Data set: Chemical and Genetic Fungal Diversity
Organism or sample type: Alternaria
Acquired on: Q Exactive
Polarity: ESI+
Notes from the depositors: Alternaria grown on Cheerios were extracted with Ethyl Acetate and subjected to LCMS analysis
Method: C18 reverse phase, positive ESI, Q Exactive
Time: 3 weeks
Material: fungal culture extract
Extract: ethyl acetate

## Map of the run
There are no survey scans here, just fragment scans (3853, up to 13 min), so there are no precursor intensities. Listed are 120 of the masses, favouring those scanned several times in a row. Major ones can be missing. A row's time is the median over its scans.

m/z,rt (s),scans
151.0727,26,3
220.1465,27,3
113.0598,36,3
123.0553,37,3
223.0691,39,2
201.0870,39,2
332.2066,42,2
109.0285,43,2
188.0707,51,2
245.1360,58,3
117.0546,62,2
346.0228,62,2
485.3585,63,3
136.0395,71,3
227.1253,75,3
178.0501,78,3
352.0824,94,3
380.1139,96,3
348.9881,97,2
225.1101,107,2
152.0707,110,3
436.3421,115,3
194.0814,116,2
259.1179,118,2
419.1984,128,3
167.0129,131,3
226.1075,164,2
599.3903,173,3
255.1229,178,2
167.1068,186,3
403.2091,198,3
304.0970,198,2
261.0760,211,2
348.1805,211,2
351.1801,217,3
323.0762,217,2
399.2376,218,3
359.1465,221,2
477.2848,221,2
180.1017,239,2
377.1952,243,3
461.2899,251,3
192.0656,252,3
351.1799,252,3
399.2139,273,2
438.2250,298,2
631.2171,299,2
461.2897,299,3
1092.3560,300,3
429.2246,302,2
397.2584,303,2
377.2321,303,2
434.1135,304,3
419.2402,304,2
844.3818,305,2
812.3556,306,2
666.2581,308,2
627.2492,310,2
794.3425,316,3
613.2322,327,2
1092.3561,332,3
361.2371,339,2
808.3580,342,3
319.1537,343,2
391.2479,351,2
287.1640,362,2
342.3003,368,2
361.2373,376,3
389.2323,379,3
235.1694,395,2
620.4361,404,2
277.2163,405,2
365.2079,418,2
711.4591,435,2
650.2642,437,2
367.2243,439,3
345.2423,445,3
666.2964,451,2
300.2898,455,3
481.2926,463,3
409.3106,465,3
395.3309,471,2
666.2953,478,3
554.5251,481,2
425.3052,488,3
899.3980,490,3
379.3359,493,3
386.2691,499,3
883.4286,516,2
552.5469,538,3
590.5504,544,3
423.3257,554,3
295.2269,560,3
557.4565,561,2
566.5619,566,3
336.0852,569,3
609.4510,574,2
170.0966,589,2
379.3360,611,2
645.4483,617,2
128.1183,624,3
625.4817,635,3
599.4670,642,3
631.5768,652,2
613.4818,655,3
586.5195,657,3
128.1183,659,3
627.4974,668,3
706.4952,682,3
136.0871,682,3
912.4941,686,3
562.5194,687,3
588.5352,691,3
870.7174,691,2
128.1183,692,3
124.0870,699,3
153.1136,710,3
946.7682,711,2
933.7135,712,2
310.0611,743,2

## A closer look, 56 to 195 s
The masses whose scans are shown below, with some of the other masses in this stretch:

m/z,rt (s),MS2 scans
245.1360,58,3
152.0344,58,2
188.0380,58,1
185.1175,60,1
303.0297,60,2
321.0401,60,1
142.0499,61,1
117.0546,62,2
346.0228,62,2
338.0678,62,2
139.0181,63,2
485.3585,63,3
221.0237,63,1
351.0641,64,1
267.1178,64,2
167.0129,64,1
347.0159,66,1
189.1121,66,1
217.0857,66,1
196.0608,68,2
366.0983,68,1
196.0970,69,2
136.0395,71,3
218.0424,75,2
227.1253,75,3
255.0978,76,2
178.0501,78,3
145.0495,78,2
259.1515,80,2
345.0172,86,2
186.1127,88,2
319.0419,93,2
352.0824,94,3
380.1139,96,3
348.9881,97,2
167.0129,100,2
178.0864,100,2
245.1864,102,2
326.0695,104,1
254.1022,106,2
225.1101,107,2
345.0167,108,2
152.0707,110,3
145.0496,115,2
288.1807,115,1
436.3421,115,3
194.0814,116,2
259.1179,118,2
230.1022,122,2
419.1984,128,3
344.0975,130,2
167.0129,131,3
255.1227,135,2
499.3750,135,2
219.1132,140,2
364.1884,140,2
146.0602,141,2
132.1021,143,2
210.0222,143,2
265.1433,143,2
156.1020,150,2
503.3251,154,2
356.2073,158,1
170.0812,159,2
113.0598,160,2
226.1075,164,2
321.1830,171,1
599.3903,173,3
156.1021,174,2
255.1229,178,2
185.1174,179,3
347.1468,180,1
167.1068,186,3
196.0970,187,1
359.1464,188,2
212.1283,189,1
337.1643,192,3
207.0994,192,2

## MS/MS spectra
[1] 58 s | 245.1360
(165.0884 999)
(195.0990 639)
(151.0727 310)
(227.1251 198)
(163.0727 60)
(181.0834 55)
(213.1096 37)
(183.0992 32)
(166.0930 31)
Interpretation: Tentative composition C8H17N6O3+.
Assigned peaks: 163.0727 = C6H7N6+; 165.0884 = C6H9N6+; 181.0834 = C6H9N6O+; 195.0990 = C7H11N6O+; 227.1251 = C8H15N6O2+ (H2O lost)

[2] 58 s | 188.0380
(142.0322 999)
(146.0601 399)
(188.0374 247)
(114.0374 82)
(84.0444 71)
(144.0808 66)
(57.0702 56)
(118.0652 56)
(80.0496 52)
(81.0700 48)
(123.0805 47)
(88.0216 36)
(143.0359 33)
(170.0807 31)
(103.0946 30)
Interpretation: Losses from the precursor: CH2O2 to 142.0322. Fragments with one fitting formula: 84.0444 C4H6NO+, 80.0496 C5H6N+, 57.0702 C4H9+.

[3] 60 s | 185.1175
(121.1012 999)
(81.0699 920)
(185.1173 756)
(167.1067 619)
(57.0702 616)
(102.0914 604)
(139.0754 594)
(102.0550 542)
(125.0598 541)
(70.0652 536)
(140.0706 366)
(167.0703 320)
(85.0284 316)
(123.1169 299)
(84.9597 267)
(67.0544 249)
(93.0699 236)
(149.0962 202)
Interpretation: Losses from the precursor: H2O to 167.1067, 2 H2O to 149.0962, C2H6O to 139.0754. Fragments with one fitting formula: 140.0706 C7H10NO2+, 125.0598 C7H9O2+, 123.1169 C9H15+, 93.0699 C7H9+, 85.0284 C4H5O2+, 81.0699 C6H9+, 67.0544 C5H7+, 57.0702 C4H9+.

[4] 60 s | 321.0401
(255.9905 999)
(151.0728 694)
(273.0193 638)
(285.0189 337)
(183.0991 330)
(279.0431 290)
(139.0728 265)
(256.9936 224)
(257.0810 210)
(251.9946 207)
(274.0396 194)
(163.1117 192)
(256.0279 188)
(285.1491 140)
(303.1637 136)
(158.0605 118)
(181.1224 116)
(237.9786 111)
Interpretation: Tentative composition C12H15Cl2N2O4+. A better scan would help confirm this.

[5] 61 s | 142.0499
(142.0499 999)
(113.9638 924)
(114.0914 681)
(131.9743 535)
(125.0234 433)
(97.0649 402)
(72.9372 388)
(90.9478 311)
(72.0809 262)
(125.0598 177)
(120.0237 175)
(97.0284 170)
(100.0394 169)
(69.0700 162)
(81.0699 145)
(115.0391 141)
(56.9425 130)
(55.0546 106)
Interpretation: Ion formula C6H8NO3+; adduct and structure open. A better scan would help confirm this. Much of the strong signal is not assigned to this ion.

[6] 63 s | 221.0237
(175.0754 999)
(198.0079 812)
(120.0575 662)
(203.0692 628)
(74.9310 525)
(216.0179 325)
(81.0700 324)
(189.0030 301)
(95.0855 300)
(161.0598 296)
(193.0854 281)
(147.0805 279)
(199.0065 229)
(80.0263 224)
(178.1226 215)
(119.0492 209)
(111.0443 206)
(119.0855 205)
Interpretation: Likely calcium adduct ion: CaC5H12N3O2Cl+.

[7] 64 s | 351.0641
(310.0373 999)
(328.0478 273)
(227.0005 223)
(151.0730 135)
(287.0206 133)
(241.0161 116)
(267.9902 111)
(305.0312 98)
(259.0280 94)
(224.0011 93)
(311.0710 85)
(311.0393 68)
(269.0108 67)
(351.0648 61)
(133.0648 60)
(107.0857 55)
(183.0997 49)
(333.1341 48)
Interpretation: Likely iron adduct ion: FeC14H19N2O5+.

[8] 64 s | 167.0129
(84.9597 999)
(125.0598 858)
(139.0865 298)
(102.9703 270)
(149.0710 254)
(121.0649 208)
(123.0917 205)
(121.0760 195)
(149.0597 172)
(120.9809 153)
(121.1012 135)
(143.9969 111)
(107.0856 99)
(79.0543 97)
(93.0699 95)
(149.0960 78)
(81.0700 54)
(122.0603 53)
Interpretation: Likely calcium adduct ion: CaC5H7N2O2+. A better scan would help confirm this.

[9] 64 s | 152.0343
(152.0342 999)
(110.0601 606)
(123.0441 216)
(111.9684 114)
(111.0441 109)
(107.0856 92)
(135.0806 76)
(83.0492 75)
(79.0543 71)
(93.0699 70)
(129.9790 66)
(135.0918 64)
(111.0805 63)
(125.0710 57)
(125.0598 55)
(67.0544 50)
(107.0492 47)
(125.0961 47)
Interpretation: Unassigned.

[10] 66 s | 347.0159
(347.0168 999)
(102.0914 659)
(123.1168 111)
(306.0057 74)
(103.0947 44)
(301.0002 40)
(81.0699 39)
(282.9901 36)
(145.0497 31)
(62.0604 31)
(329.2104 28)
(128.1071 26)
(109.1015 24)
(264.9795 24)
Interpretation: Fragments with one fitting formula: 123.1168 C9H15+, 102.0914 C5H12NO+, 81.0699 C6H9+.

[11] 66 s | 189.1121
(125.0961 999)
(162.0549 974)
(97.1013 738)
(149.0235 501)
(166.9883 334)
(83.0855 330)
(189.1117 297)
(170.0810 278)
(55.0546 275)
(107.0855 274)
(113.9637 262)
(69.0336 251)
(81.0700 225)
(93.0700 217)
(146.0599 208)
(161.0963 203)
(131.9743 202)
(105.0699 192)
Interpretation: Losses from the precursor: CH2O2 + H2O to 125.0961. Fragments with one fitting formula: 125.0961 C8H13O+, 97.1013 C7H13+, 83.0855 C6H11+, 81.0700 C6H9+, 69.0336 C4H5O+, 55.0546 C4H7+.

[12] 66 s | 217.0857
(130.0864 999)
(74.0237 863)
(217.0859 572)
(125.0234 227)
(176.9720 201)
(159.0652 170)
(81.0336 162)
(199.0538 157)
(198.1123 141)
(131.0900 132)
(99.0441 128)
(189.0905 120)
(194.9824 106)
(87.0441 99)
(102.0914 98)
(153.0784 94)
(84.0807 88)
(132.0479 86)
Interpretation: Tentative composition C13H13O3+. Another ion of the same compound would help confirm this. Much of the strong signal is not assigned to this ion.

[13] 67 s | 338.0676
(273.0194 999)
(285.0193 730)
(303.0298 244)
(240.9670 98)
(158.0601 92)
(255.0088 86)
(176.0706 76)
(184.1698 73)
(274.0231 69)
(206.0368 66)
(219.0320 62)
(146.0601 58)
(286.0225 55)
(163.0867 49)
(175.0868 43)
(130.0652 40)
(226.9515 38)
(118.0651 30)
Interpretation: Likely formula C12H14Cl2N2O4 ([M+NH4]+, ion C12H18Cl2N3O4+). Class: Benzene and substituted derivatives.
Chance of each structure for C12H14Cl2N2O4 [M+NH4]+: NC(=O)c1ccc(C(O)C(CO)NC(=O)C(Cl)Cl)cc1, p=18%; O=CNc1ccc(C(O)C(CO)NC(=O)C(Cl)Cl)cc1 (in silico), p=12%; none of these, p=70%
Assigned peaks: 146.0601 = C9H8NO+; 158.0601 = C10H8NO+; 163.0867 = C9H11N2O+ (C3H7Cl2NO3 lost); 175.0868 = C10H11N2O+; 176.0706 = C10H10NO2+; 206.0368 = C11H9ClNO+; 219.0320 = C11H8ClN2O+; 255.0088 = C11H9Cl2N2O+; 273.0194 = C11H11Cl2N2O2+; 285.0193 = C12H11Cl2N2O2+ (2 H2O + NH3 lost); 303.0298 = C12H13Cl2N2O3+ (H2O + NH3 lost)

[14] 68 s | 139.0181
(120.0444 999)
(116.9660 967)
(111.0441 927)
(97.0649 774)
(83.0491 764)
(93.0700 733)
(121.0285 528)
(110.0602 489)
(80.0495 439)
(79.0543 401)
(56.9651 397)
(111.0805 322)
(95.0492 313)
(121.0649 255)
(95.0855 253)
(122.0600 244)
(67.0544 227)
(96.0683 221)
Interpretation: No annotation.

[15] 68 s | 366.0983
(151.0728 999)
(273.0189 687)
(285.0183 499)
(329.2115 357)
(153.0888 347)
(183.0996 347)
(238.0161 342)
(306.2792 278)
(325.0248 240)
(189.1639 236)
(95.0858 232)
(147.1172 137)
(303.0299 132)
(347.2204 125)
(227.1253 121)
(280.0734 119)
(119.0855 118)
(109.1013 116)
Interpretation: Fragments with one fitting formula: 147.1172 C11H15+, 119.0855 C9H11+, 109.1013 C8H13+, 95.0858 C7H11+.

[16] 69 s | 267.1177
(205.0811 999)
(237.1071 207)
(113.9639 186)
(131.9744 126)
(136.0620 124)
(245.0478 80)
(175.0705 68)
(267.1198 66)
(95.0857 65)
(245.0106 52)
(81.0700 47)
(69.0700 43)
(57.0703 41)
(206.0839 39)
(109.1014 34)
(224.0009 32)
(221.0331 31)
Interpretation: Likely formula C8H16N6O3 ([M+Na]+, ion C8H16N6NaO3+). A better scan would help confirm this.
Chance of each structure for C8H16N6O3 [M+Na]+: COCN(COC)c1nc(N)nc(NCO)n1, p=34%; COCNc1nc(NCO)nc(NCOC)n1, p=7%; COCNc1nc(N)nc(N(CO)COC)n1, p=4%; none of these, p=55%
Assigned peaks: 57.0703 = C4H9+; 136.0620 = C5H6N5+; 205.0811 = C6H10N6NaO+ (C2H6O2 lost); 237.1071 = C7H14N6NaO2+ (CH2O lost); 267.1198 = precursor

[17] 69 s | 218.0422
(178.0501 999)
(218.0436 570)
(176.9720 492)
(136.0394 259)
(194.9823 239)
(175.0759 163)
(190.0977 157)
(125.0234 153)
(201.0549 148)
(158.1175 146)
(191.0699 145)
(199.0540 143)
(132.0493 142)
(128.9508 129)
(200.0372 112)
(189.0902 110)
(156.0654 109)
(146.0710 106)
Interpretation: Tentatively N-Acetyl Mesalazine, CC(=O)Nc1ccc(O)c(C(=O)O)c1 or a related isomer (C9H9NO4, [M+Na]+).

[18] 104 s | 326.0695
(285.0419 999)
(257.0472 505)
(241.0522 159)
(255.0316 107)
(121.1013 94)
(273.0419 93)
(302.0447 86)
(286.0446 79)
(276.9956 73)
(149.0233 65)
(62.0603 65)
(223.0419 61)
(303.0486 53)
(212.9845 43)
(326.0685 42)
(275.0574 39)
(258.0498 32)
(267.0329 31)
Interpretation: Likely iron adduct ion: FeC13H20NO5+.

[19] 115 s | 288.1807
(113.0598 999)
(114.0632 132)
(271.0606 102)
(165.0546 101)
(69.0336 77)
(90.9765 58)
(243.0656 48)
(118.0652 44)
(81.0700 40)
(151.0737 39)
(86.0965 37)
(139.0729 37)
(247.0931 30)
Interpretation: Likely formula C14H22O5 ([M+NH4]+, ion C14H26NO5+).
Assigned peaks: 69.0336 = C4H5O+; 113.0598 = C6H9O2+ (C8H17NO3 lost)

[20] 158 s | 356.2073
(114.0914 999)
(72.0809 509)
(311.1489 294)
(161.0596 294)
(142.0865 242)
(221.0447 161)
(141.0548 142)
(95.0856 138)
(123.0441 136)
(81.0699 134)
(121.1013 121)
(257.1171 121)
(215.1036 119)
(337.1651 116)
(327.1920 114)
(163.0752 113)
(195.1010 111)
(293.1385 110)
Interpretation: Tentative composition C18H30NO6+. A better scan would help confirm this.
Assigned peaks: 81.0699 = C6H9+; 95.0856 = C7H11+; 123.0441 = C7H7O2+; 141.0548 = C7H9O3+; 161.0596 = C10H9O2+; 163.0752 = C10H11O2+ (C8H19NO4 lost); 195.1010 = C11H15O3+ (C7H15NO3 lost); 257.1171 = C16H17O3+; 293.1385 = C16H21O5+; 311.1489 = C16H23O6+ (C2H7N lost)

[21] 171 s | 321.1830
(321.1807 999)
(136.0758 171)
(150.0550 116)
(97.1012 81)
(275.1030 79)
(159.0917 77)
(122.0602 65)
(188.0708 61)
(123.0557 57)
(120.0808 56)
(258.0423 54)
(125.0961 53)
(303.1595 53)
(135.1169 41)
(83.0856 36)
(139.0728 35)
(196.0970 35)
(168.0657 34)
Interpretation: Fragments with one fitting formula: 168.0657 C8H10NO3+, 159.0917 C10H11N2+, 136.0758 C8H10NO+, 135.1169 C10H15+, 125.0961 C8H13O+, 123.0557 C6H7N2O+, 122.0602 C7H8NO+, 120.0808 C8H10N+, 97.1012 C7H13+, 83.0856 C6H11+. Possible markers: 159.0917 (tryptophan immonium), 136.0758 (tyrosine immonium), 120.0808 (phenylalanine immonium).

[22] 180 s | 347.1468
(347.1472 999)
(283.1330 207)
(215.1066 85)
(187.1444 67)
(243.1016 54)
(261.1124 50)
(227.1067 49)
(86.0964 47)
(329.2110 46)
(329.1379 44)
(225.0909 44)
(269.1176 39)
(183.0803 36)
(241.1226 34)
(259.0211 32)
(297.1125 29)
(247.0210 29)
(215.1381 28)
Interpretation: Fragments with one fitting formula: 86.0964 C5H12N+. Possible markers: 86.0964 (leucine or isoleucine immonium).

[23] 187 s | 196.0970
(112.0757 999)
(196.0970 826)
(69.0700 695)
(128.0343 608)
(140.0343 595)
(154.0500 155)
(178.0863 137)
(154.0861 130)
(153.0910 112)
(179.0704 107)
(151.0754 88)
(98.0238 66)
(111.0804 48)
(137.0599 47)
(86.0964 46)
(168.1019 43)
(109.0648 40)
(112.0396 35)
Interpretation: Ion formula C10H14NO3+; adduct and structure open.
Assigned peaks: 69.0700 = C5H9+ (C5H5NO3 lost); 98.0238 = C4H4NO2+ (C6H10O lost); 109.0648 = C7H9O+ (C3H5NO2 lost); 111.0804 = C7H11O+ (C3H3NO2 lost); 112.0757 = C6H10NO+ (C4H4O2 lost); 128.0343 = C5H6NO3+ (C5H8 lost); 137.0599 = C8H9O2+ (C2H5NO lost); 140.0343 = C6H6NO3+ (C4H8 lost); 151.0754 = C9H11O2+ (CH3NO lost); 153.0910 = C9H13O2+ (HNCO lost); 154.0500 = C7H8NO3+ (C3H6 lost); 154.0861 = C8H12NO2+ (C2H2O lost); 168.1019 = C9H14NO2+ (CO lost); 178.0863 = C10H12NO2+ (H2O lost); 179.0704 = C10H11O3+ (NH3 lost); 196.0970 = precursor

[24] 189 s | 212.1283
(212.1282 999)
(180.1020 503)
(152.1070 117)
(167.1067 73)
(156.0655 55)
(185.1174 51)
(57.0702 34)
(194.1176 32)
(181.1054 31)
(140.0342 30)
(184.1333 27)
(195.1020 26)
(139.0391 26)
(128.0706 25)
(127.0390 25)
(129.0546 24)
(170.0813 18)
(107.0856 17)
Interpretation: Ion formula C11H18NO3+; adduct and structure open.
Assigned peaks: 57.0702 = C4H9+ (C7H9NO3 lost); 127.0390 = C6H7O3+ (C5H11N lost); 128.0706 = C6H10NO2+ (C5H8O lost); 129.0546 = C6H9O3+ (C5H9N lost); 139.0391 = C7H7O3+ (C4H11N lost); 140.0342 = C6H6NO3+ (C5H12 lost); 152.1070 = C9H14NO+ (C2H4O2 lost); 156.0655 = C7H10NO3+ (C4H8 lost); 167.1067 = C10H15O2+ (CH3NO lost); 180.1020 = C10H14NO2+ (CH4O lost); 184.1333 = C10H18NO2+ (CO lost); 185.1174 = C10H17O3+ (HCN lost); 194.1176 = C11H16NO2+ (H2O lost); 195.1020 = C11H15O3+ (NH3 lost); 212.1282 = precursor

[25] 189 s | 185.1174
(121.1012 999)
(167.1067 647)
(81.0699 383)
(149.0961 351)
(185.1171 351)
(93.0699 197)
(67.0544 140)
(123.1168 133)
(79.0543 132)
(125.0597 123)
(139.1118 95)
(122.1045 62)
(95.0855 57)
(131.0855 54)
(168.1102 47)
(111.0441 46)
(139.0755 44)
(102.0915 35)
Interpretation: Likely formula C10H16O3 ([M+H]+, ion C10H17O3+).
Assigned peaks: 67.0544 = C5H7+ (C5H10O3 lost); 79.0543 = C6H7+ (C4H10O3 lost); 81.0699 = C6H9+ (C4H8O3 lost); 93.0699 = C7H9+ (C3H8O3 lost); 95.0855 = C7H11+ (C3H6O3 lost); 111.0441 = C6H7O2+ (C4H10O lost); 123.1168 = C9H15+ (CH2O3 lost); 125.0597 = C7H9O2+ (C3H8O lost); 131.0855 = C10H11+ (3 H2O lost); 139.0755 = C8H11O2+ (C2H6O lost); 139.1118 = C9H15O+ (CH2O2 lost); 149.0961 = C10H13O+ (2 H2O lost); 167.1067 = C10H15O2+ (H2O lost); 185.1171 = precursor

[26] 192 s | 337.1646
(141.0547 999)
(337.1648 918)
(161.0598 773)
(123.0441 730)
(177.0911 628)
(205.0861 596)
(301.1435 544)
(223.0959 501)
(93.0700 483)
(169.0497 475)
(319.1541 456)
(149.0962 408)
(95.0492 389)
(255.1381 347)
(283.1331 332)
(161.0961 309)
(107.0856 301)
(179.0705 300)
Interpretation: Ion formula C18H25O6+; adduct and structure open.
Assigned peaks: 93.0700 = C7H9+; 95.0492 = C6H7O+; 107.0856 = C8H11+; 123.0441 = C7H7O2+; 141.0547 = C7H9O3+ (C11H16O3 lost); 149.0962 = C10H13O+ (C8H12O5 lost); 161.0598 = C10H9O2+ (C8H16O4 lost); 161.0961 = C11H13O+ (C7H12O5 lost); 169.0497 = C8H9O4+ (C10H16O2 lost); 177.0911 = C11H13O2+ (C7H12O4 lost); 179.0705 = C10H11O3+ (C8H14O3 lost); 205.0861 = C12H13O3+ (C6H12O3 lost); 223.0959 = C12H15O4+ (C6H10O2 lost); 255.1381 = C17H19O2+; 283.1331 = C18H19O3+ (3 H2O lost); 301.1435 = C18H21O4+ (2 H2O lost); 319.1541 = C18H23O5+ (H2O lost); 337.1648 = precursor

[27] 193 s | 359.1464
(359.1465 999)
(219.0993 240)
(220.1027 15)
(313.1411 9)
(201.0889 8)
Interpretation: Likely formula C18H24O6 ([M+Na]+, ion C18H24NaO6+).
Assigned peaks: 219.0993 = C11H16NaO3+ (C7H8O3 lost); 359.1465 = precursor

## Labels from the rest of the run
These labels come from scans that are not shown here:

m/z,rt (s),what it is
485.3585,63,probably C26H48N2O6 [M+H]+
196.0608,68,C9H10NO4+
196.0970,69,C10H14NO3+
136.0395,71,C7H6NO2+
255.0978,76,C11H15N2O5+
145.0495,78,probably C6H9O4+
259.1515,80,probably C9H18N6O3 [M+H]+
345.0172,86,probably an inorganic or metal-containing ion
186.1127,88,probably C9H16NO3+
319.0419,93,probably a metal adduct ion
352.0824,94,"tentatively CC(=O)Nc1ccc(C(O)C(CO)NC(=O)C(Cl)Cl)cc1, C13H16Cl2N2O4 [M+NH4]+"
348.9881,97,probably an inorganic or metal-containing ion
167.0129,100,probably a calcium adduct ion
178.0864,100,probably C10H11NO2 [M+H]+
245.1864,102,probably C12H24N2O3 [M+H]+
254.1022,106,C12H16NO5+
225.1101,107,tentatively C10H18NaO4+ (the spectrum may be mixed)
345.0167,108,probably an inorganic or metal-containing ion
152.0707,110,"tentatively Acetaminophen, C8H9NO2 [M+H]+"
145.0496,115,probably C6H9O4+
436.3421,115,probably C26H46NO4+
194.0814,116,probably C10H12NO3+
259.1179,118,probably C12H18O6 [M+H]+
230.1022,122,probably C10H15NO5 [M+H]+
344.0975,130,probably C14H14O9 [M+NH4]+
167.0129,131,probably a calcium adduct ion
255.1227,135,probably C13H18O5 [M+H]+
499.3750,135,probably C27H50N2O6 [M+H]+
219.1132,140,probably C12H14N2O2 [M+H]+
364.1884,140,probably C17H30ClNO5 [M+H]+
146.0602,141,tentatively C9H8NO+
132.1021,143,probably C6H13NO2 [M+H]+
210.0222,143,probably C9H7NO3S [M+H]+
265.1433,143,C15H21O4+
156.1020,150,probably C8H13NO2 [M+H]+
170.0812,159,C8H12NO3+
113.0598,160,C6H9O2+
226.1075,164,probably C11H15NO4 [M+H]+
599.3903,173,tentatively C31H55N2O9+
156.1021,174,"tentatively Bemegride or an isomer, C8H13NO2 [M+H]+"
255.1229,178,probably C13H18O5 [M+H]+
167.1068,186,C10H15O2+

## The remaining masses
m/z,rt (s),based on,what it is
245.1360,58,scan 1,tentatively C8H17N6O3+
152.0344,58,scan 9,unknown
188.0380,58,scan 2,unknown
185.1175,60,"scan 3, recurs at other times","unknown (perhaps background, or a peak's tail)"
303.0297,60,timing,probably [M+H-H2O]+ of the molecule that gives 338.0678 (C12H14Cl2N2O4)
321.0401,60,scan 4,tentatively C12H15Cl2N2O4+
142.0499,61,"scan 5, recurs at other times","probably C6H8NO3+ (the spectrum may be mixed) (perhaps background, or a peak's tail)"
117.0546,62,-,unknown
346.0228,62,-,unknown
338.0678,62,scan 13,probably C12H14Cl2N2O4 [M+NH4]+
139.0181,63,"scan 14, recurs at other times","unknown (perhaps background, or a peak's tail)"
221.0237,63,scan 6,probably a calcium adduct ion
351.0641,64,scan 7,probably an iron adduct ion
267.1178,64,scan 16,probably C8H16N6O3 [M+Na]+
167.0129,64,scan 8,probably a calcium adduct ion
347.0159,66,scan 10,unknown
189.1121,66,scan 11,unknown
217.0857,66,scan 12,tentatively C13H13O3+ (the spectrum may be mixed)
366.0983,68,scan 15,unknown
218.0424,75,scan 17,"tentatively N-Acetyl Mesalazine or an isomer, C9H9NO4 [M+Na]+"
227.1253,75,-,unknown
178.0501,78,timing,probably [M+H-H2O]+ of the molecule that gives 218.0424 (tentatively N-Acetyl Mesalazine or an isomer)
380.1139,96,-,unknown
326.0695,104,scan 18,probably an iron adduct ion
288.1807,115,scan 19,probably C14H22O5 [M+NH4]+
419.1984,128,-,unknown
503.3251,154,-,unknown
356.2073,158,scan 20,tentatively C18H30NO6+
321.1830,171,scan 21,unknown
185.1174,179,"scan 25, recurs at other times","probably C10H16O3 [M+H]+ (perhaps background, or a peak's tail)"
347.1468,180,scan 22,unknown
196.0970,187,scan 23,C10H14NO3+
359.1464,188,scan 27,probably C18H24O6 [M+Na]+
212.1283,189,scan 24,C11H18NO3+
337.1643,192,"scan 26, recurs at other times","C18H25O6+ (perhaps background, or a peak's tail)"
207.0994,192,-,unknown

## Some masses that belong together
- At 62 s, 2 masses probably come from one molecule, C12H14Cl2N2O4: 338.0678 [M+NH4]+ and 303.0297 [M+H-H2O]+.
- At 75 s, 2 masses probably come from one molecule, tentatively N-Acetyl Mesalazine or an isomer (C9H9NO4): 218.0424 [M+Na]+ and 178.0501 [M+H-H2O]+.